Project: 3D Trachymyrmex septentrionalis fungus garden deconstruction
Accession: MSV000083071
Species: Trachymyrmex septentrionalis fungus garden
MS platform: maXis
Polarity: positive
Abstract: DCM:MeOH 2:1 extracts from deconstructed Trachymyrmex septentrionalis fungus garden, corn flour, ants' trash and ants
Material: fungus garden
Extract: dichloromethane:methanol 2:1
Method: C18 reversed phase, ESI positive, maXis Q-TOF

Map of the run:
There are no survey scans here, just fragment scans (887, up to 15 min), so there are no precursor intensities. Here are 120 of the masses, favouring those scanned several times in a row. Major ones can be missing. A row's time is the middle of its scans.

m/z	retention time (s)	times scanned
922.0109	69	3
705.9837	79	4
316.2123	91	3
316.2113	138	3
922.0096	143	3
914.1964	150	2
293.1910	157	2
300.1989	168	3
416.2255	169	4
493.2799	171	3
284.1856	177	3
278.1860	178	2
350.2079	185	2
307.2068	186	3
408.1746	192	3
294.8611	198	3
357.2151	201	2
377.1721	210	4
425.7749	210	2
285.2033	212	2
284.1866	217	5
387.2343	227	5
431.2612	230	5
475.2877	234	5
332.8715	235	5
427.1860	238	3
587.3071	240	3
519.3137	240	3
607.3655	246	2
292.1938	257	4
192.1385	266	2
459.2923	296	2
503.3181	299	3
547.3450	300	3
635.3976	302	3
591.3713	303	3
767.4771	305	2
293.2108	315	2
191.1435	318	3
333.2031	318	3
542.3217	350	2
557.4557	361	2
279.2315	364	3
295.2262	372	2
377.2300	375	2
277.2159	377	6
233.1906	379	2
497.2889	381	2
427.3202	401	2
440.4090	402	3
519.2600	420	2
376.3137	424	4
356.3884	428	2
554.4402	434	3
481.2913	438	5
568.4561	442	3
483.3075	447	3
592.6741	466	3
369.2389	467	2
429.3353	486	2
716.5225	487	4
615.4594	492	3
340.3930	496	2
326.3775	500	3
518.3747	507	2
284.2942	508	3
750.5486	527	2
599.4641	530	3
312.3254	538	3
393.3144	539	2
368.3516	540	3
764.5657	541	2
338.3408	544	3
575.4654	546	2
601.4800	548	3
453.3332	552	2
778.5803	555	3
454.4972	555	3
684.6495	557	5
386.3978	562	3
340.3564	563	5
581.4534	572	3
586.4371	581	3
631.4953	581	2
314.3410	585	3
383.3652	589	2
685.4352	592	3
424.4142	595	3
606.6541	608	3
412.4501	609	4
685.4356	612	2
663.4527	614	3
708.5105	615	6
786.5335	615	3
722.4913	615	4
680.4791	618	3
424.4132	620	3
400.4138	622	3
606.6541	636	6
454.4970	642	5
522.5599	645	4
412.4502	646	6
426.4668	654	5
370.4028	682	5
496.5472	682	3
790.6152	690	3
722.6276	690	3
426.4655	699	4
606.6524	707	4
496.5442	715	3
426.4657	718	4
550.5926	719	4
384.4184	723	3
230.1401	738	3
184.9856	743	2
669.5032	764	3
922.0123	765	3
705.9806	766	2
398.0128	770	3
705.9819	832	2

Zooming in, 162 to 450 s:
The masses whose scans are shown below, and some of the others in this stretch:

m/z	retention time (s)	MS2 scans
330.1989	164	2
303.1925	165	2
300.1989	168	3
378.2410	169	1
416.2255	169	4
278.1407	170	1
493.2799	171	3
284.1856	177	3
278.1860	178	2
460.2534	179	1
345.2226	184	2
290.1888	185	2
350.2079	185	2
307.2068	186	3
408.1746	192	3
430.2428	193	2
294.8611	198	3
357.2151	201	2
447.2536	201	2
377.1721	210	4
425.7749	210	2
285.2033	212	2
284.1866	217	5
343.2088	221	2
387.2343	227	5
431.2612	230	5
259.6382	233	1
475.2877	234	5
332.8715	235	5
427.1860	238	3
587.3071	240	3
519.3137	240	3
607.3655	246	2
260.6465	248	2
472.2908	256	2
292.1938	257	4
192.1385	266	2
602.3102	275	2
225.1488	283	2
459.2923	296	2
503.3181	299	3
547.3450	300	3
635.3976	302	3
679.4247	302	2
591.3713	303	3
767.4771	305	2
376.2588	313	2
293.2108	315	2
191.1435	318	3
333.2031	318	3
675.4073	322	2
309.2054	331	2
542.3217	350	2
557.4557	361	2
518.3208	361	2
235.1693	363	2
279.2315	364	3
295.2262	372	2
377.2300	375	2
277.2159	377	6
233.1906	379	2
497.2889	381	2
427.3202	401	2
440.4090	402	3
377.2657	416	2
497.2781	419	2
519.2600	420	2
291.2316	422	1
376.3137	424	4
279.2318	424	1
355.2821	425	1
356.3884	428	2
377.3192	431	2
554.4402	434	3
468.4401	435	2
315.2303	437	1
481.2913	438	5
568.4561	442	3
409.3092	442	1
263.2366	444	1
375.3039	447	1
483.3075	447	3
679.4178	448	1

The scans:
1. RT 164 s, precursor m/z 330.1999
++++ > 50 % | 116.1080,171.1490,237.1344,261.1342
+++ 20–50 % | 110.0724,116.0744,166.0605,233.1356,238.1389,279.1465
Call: Low-mass fragments fit 116.1080 C6H14NO+.

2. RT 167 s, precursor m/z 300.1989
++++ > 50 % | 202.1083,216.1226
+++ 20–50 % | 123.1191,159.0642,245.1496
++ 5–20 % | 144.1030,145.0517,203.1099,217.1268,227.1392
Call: Low-mass fragments fit 144.1030 C7H14NO2+.

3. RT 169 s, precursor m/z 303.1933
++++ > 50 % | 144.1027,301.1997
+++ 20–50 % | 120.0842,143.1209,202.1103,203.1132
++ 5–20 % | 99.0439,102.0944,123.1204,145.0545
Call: Ion formula probably C14H27N2O5+. This scan alone may not settle the call.

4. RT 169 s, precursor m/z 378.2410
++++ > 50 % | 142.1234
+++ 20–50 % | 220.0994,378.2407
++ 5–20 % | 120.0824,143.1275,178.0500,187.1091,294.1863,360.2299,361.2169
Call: Ion formula probably C20H32N3O4+.
Peak assignments:
- m/z 378.2407 precursor
- m/z 360.2299 C20H30N3O3+ loss of H2O
- m/z 187.1091 C8H15N2O3+
- m/z 178.0500 C9H8NO3+
- m/z 142.1234 C8H16NO+

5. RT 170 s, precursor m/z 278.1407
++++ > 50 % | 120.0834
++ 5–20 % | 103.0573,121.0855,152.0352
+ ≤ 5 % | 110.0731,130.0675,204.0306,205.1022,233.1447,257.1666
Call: Ion formula probably C12H24NO4S+. This scan alone may not settle the call.

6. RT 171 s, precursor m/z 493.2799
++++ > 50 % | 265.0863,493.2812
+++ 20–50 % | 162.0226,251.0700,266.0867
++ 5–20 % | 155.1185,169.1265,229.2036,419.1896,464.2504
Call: Likely formula C28H36N4O4 ([M+H]+, ion C28H37N4O4+). This scan alone may not settle the call.
Ranked candidates for C28H36N4O4 [M+H]+:
- O=C1C2c3cc(ccc3OC2c2ccc(O)cc2)C2CC(O)=NCCCN1CCCCNCCCN2, p=22%
- O=C1CC2NCCCNCCCCN(CCCN1)C(=O)C=Cc1ccc(O)c(c1)Oc1ccc2cc1, p=12%
- O=C1CC2NCCCNCCCCN(CCCN1)C(=O)C1c3c(cccc32)OC1c1ccc(O)cc1, p=12%
- none of these, p=54%
Peak assignments:
- m/z 493.2812 precursor
- m/z 265.0863 C17H13O3+
- m/z 229.2036 C11H25N4O+
- m/z 155.1185 C8H15N2O+

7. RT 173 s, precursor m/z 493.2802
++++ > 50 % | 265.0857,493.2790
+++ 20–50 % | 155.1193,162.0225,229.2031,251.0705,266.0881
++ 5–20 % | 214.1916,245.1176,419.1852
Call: Likely formula C28H36N4O4 ([M+H]+, ion C28H37N4O4+). This scan alone may not settle the call.
Ranked candidates for C28H36N4O4 [M+H]+:
- O=C1C2c3cc(ccc3OC2c2ccc(O)cc2)C2CC(O)=NCCCN1CCCCNCCCN2, p=22%
- O=C1CC2NCCCNCCCCN(CCCN1)C(=O)C=Cc1ccc(O)c(c1)Oc1ccc2cc1, p=12%
- O=C1CC2NCCCNCCCCN(CCCN1)C(=O)C1c3c(cccc32)OC1c1ccc(O)cc1, p=12%
- none of these, p=54%
Peak assignments:
- m/z 493.2790 precursor
- m/z 419.1852 C24H25N3O4+•
- m/z 251.0705 C16H11O3+
- m/z 245.1176 C15H17O3+
- m/z 229.2031 C11H25N4O+
- m/z 214.1916 C11H24N3O+
- m/z 155.1193 C8H15N2O+

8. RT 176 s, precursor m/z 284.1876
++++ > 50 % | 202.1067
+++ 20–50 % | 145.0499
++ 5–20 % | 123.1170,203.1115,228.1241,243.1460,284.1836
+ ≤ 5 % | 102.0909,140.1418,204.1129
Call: Ion formula probably C15H26NO4+. This scan alone may not settle the call.
Peak assignments:
- m/z 284.1836 precursor
- m/z 228.1241 C11H18NO4+ loss of C4H8
- m/z 202.1067 C9H16NO4+ loss of C6H10
- m/z 145.0499 C6H9O4+
- m/z 123.1170 C9H15+

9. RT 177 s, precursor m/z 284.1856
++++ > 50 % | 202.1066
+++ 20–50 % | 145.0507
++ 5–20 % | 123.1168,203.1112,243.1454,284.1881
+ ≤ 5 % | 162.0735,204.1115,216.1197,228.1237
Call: Ion formula probably C15H26NO4+. This scan alone may not settle the call.

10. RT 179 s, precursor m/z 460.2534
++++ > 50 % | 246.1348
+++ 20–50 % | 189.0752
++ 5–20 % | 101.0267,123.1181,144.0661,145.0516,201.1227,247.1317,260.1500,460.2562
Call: Likely formula C22H37NO9 ([M+H]+, ion C22H38NO9+). This scan alone may not settle the call.
Ranked candidates for C22H37NO9 [M+H]+:
- COC(=O)CCC(=O)OC1CC(C)(C)N(CCOC(=O)CCC(=O)OCCO)C(C)(C)C1 (in silico), p=15%
- none of these, p=85%
Peak assignments:
- m/z 460.2562 precursor
- m/z 260.1500 C12H22NO5+
- m/z 246.1348 C11H20NO5+
- m/z 189.0752 C8H13O5+
- m/z 145.0516 C9H7NO+•
- m/z 144.0661 C6H10NO3+
- m/z 123.1181 C9H15+

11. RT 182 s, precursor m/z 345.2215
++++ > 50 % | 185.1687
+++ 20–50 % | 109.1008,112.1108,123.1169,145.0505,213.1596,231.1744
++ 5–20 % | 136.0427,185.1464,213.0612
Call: Low-mass fragments fit 123.1169 C9H15+.

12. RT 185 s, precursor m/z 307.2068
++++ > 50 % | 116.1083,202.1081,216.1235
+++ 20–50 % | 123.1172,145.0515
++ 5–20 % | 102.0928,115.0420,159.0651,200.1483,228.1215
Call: Low-mass fragments fit 123.1172 C9H15+, 116.1083 C6H14NO+, 102.0928 C5H12NO+.

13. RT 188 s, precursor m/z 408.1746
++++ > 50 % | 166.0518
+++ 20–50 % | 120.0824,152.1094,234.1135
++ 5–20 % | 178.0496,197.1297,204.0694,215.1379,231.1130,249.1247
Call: Ion formula probably C19H26N3O7+. This scan alone may not settle the call.

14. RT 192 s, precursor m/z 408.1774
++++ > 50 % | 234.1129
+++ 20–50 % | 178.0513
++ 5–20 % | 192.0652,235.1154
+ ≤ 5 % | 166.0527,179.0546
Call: Likely formula C19H25N3O7 ([M+H]+, ion C19H26N3O7+). Class: Carboxylic acids and derivatives.
Ranked candidates for C19H25N3O7 [M+H]+:
- CC(C)CC(C(=O)NC(CCC(N)=O)C(=O)O)N1Cc2c(O)cc(O)cc2C1=O (in silico), p=12%
- CCC(C)C(C(=O)NC(CCC(N)=O)C(=O)O)N1Cc2c(O)cc(O)cc2C1=O (in silico), p=3%
- none of these, p=85%
Peak assignments:
- m/z 234.1129 C13H16NO3+
- m/z 192.0652 C10H10NO3+
- m/z 178.0513 C9H8NO3+

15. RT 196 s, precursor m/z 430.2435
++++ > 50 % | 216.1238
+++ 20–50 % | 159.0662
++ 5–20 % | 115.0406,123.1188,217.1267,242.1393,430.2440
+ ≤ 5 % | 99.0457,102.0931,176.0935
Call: [M+H]+ of C21H35NO8, probably COC(=O)CCC(=O)OCCN1C(C)(C)CC(OC(=O)CCC(=O)OC)CC1(C)C. Class: Carboxylic acids and derivatives.
Ranked candidates for C21H35NO8 [M+H]+:
- COC(=O)CCC(=O)OCCN1C(C)(C)CC(OC(=O)CCC(=O)OC)CC1(C)C, p=78%
- none of these, p=22%
Peak assignments:
- m/z 430.2440 precursor
- m/z 242.1393 C12H20NO4+
- m/z 216.1238 C10H18NO4+
- m/z 159.0662 C7H11O4+

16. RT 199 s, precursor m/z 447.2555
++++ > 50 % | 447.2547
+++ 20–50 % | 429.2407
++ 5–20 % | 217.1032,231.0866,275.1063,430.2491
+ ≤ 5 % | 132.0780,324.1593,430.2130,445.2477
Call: Ion formula probably C20H40NaO9+. This scan alone may not settle the call.

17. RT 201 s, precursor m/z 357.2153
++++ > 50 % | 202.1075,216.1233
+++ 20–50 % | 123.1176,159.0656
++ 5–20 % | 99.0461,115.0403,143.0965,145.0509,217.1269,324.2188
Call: Likely magnesium adduct ion: MgC17H34N2O2Cl+.

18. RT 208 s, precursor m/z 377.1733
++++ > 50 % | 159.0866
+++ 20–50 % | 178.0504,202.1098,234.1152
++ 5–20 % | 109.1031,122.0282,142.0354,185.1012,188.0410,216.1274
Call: Likely formula C16H28N2O6S ([M+H]+, ion C16H29N2O6S+). Class: Carboxylic acids and derivatives. This scan alone may not settle the call.
Ranked candidates for C16H28N2O6S [M+H]+:
- CCCCCC(=O)CCSCC(NC(=O)CCC(N)C(=O)O)C(=O)O (in silico), p=17%
- none of these, p=83%
Peak assignments:
- m/z 234.1152 C10H20NO3S+
- m/z 216.1274 C13H16N2O+•
- m/z 202.1098 C12H14N2O+•
- m/z 188.0410 C10H8N2S+•
- m/z 185.1012 C10H17OS+
- m/z 178.0504 C9H8NO3+
- m/z 142.0354 C2H8NO6+
- m/z 122.0282 C3H8NO2S+

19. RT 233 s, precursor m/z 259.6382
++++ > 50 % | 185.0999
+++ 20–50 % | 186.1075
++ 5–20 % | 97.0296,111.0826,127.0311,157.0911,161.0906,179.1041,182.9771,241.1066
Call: Not annotated.

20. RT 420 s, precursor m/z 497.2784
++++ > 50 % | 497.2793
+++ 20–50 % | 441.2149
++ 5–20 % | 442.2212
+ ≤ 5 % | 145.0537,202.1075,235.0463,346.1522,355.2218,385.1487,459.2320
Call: Ion formula probably C24H41N4O5S+. This scan alone may not settle the call.

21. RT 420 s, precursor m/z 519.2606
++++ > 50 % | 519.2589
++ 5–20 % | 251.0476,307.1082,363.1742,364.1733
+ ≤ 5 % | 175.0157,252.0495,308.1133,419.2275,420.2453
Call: Ion formula probably C24H40N4NaO5S+. Another ion of the same compound would help confirm this.

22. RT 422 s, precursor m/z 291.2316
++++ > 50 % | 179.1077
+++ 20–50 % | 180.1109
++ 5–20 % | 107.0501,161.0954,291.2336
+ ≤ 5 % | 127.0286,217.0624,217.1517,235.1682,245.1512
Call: Ion formula probably C19H31O2+. This scan alone may not settle the call.
Ranked candidates for C19H30O2 [M+H]+:
- octyl 4-butylbenzoate, CCCCCCCCOC(=O)c1ccc(CCCC)cc1, p=8%
- octyl 4-tert-butylbenzoate, CCCCCCCCOC(=O)c1ccc(C(C)(C)C)cc1, p=5%
- none of these, p=87%
Peak assignments:
- m/z 291.2336 precursor
- m/z 179.1077 C11H15O2+
- m/z 107.0501 C7H7O+

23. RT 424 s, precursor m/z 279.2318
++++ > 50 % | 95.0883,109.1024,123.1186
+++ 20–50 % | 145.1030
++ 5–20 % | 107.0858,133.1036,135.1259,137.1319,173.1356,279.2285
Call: Composition C18H31O2+; not identified further. Much of the strong signal is not assigned to this ion.

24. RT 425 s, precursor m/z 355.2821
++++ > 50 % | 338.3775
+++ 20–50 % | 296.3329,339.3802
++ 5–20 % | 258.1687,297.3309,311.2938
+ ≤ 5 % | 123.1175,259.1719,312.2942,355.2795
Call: Ion formula probably C21H39O4+. This scan alone may not settle the call. Much of the strong signal is not assigned to this ion.

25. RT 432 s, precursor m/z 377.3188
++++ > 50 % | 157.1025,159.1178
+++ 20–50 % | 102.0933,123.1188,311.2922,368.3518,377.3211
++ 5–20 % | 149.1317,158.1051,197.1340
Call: Ion formula probably C28H41+. This scan alone may not settle the call.
Peak assignments:
- m/z 377.3211 precursor
- m/z 197.1340 C15H17+
- m/z 159.1178 C12H15+
- m/z 157.1025 C12H13+

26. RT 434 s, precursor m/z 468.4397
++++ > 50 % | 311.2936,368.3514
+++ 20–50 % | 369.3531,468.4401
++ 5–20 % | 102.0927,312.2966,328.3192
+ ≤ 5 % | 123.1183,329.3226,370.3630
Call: Tentatively CCCCCCCCCCCCCCCCCC(=O)OCCN1C(C)(C)CC(O)CC1(C)C or a related isomer (C29H57NO3, [M+H]+). Class: Fatty Acyls.
Peak assignments:
- m/z 468.4401 precursor
- m/z 368.3514 C23H46NO2+
- m/z 311.2936 C20H39O2+
- m/z 123.1183 C9H15+
- m/z 102.0927 C5H12NO+

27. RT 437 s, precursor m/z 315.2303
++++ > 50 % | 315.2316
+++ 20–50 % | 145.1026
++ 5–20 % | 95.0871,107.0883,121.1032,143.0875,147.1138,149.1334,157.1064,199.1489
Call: Composition C21H31O2+; not identified further. This scan alone may not settle the call.

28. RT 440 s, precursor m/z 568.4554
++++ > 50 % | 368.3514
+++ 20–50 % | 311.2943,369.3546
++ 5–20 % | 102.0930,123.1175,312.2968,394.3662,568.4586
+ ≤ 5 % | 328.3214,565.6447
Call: Likely formula C33H61NO6 ([M+H]+, ion C33H62NO6+).
Ranked candidates for C33H61NO6 [M+H]+:
- CCCCCCCCCCCCCCCCCC(=O)OCCN1C(C)(C)CC(OC(=O)CCC(=O)O)CC1(C)C (in silico), p=21%
- none of these, p=79%
Peak assignments:
- m/z 568.4586 precursor
- m/z 368.3514 C23H46NO2+
- m/z 311.2943 C20H39O2+
- m/z 123.1175 C9H15+

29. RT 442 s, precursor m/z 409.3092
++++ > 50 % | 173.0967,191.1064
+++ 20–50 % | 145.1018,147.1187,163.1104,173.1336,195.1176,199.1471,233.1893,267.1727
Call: Ion formula probably C28H41O2+.
Peak assignments:
- m/z 233.1893 C16H25O+
- m/z 195.1176 C15H15+
- m/z 191.1064 C12H15O2+
- m/z 173.1336 C13H17+
- m/z 173.0967 C12H13O+
- m/z 145.1018 C11H13+

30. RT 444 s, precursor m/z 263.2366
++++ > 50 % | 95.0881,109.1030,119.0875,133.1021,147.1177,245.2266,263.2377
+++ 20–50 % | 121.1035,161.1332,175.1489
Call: Composition C18H31O+; not identified further. This scan alone may not settle the call.

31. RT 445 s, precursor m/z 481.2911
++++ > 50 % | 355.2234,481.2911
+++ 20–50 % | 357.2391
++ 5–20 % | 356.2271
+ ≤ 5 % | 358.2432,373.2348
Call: Likely formula C28H42O5 ([M+Na]+, ion C28H42NaO5+).
Peak assignments:
- m/z 481.2911 precursor
- m/z 357.2391 C21H34NaO3+
- m/z 355.2234 C21H32NaO3+

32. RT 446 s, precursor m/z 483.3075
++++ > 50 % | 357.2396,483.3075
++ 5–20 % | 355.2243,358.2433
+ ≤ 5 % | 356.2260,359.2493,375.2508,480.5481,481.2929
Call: Ion formula probably C28H44NaO5+.
Ranked candidates for C28H44O5 [M+Na]+:
- Chaxine D, CC(C)C(C)CCC(C)C1CCC2C(=CC(=O)OC3(C)CCC(O)CC3=O)C(=O)CCC21C, p=23%
- none of these, p=77%
Peak assignments:
- m/z 483.3075 precursor
- m/z 357.2396 C21H34NaO3+
- m/z 355.2243 C21H32NaO3+

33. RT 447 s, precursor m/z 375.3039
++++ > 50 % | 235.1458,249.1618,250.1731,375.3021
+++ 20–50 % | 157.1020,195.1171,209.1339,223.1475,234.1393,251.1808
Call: Low-mass fragments fit 157.1020 C12H13+.

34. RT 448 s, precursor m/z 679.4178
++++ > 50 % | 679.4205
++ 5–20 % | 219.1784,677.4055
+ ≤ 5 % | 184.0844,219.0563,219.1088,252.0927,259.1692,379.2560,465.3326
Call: Ion formula probably C39H60NaO8+. This scan alone may not settle the call.

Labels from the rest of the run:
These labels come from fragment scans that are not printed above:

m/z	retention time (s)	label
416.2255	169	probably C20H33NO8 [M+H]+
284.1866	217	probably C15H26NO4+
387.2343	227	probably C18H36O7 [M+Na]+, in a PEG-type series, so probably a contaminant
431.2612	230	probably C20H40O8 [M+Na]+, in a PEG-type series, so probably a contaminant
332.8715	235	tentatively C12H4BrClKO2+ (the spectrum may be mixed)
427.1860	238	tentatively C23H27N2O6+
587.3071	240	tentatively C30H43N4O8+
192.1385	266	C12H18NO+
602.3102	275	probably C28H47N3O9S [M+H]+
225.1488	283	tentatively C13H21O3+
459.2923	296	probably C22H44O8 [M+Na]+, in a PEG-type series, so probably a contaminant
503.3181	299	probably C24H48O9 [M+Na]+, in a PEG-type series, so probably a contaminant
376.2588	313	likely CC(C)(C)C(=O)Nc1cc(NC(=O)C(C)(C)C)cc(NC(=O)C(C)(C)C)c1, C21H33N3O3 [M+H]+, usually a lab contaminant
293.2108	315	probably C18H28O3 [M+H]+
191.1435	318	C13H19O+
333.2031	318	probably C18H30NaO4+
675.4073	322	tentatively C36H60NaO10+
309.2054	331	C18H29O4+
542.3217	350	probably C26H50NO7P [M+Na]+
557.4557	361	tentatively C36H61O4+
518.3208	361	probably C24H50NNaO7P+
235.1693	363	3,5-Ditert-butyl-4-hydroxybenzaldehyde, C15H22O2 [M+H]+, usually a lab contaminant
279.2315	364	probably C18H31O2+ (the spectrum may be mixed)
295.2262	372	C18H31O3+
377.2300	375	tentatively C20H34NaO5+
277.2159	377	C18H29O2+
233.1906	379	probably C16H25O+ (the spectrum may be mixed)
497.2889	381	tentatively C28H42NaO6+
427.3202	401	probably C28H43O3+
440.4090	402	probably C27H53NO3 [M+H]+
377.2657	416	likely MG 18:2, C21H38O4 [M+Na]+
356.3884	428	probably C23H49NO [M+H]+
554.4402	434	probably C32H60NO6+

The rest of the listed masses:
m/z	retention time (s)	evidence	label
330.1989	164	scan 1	unknown
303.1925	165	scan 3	tentatively C14H27N2O5+
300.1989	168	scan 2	unknown
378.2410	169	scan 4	tentatively C20H32N3O4+
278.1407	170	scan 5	tentatively C12H24NO4S+
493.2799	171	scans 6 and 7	probably C28H36N4O4 [M+H]+
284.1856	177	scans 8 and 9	tentatively C15H26NO4+
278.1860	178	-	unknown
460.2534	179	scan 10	probably C22H37NO9 [M+H]+
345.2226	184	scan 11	unknown
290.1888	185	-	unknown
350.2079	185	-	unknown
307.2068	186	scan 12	unknown
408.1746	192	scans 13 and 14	probably C19H25N3O7 [M+H]+
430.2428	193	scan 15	likely COC(=O)CCC(=O)OCCN1C(C)(C)CC(OC(=O)CCC(=O)OC)CC1(C)C, C21H35NO8 [M+H]+, usually a lab contaminant
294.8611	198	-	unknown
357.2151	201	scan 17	probably a magnesium adduct ion
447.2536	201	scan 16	tentatively C20H40NaO9+
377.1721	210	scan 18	probably C16H28N2O6S [M+H]+
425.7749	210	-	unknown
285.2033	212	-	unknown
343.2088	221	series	probably an ethoxylated polymer, one of a series with steps of C2H4O
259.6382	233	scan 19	unknown
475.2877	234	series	probably an ethoxylated polymer, one of a series with steps of C2H4O
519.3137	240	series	probably an ethoxylated polymer, one of a series with steps of C2H4O
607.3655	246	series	probably an ethoxylated polymer, one of a series with steps of C2H4O
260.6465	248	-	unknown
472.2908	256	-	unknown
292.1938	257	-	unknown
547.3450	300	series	probably an ethoxylated polymer, one of a series with steps of C2H4O
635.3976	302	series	probably an ethoxylated polymer, one of a series with steps of C2H4O
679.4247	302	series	probably an ethoxylated polymer, one of a series with steps of C2H4O
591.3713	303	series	probably an ethoxylated polymer, one of a series with steps of C2H4O
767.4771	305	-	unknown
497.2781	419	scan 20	tentatively C24H41N4O5S+
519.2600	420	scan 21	tentatively C24H40N4NaO5S+
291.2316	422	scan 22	tentatively C19H31O2+
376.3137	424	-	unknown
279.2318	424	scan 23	probably C18H31O2+ (the spectrum may be mixed)
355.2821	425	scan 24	tentatively C21H39O4+ (the spectrum may be mixed)
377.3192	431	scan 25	tentatively C28H41+
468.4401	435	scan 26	tentatively CCCCCCCCCCCCCCCCCC(=O)OCCN1C(C)(C)CC(O)CC1(C)C or an isomer, C29H57NO3 [M+H]+, usually a lab contaminant
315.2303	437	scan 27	probably C21H31O2+
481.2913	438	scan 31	probably C28H42O5 [M+Na]+
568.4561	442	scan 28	probably C33H61NO6 [M+H]+
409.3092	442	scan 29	tentatively C28H41O2+
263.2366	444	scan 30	probably C18H31O+
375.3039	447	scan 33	unknown
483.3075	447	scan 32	tentatively C28H44NaO5+
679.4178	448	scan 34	tentatively C39H60NaO8+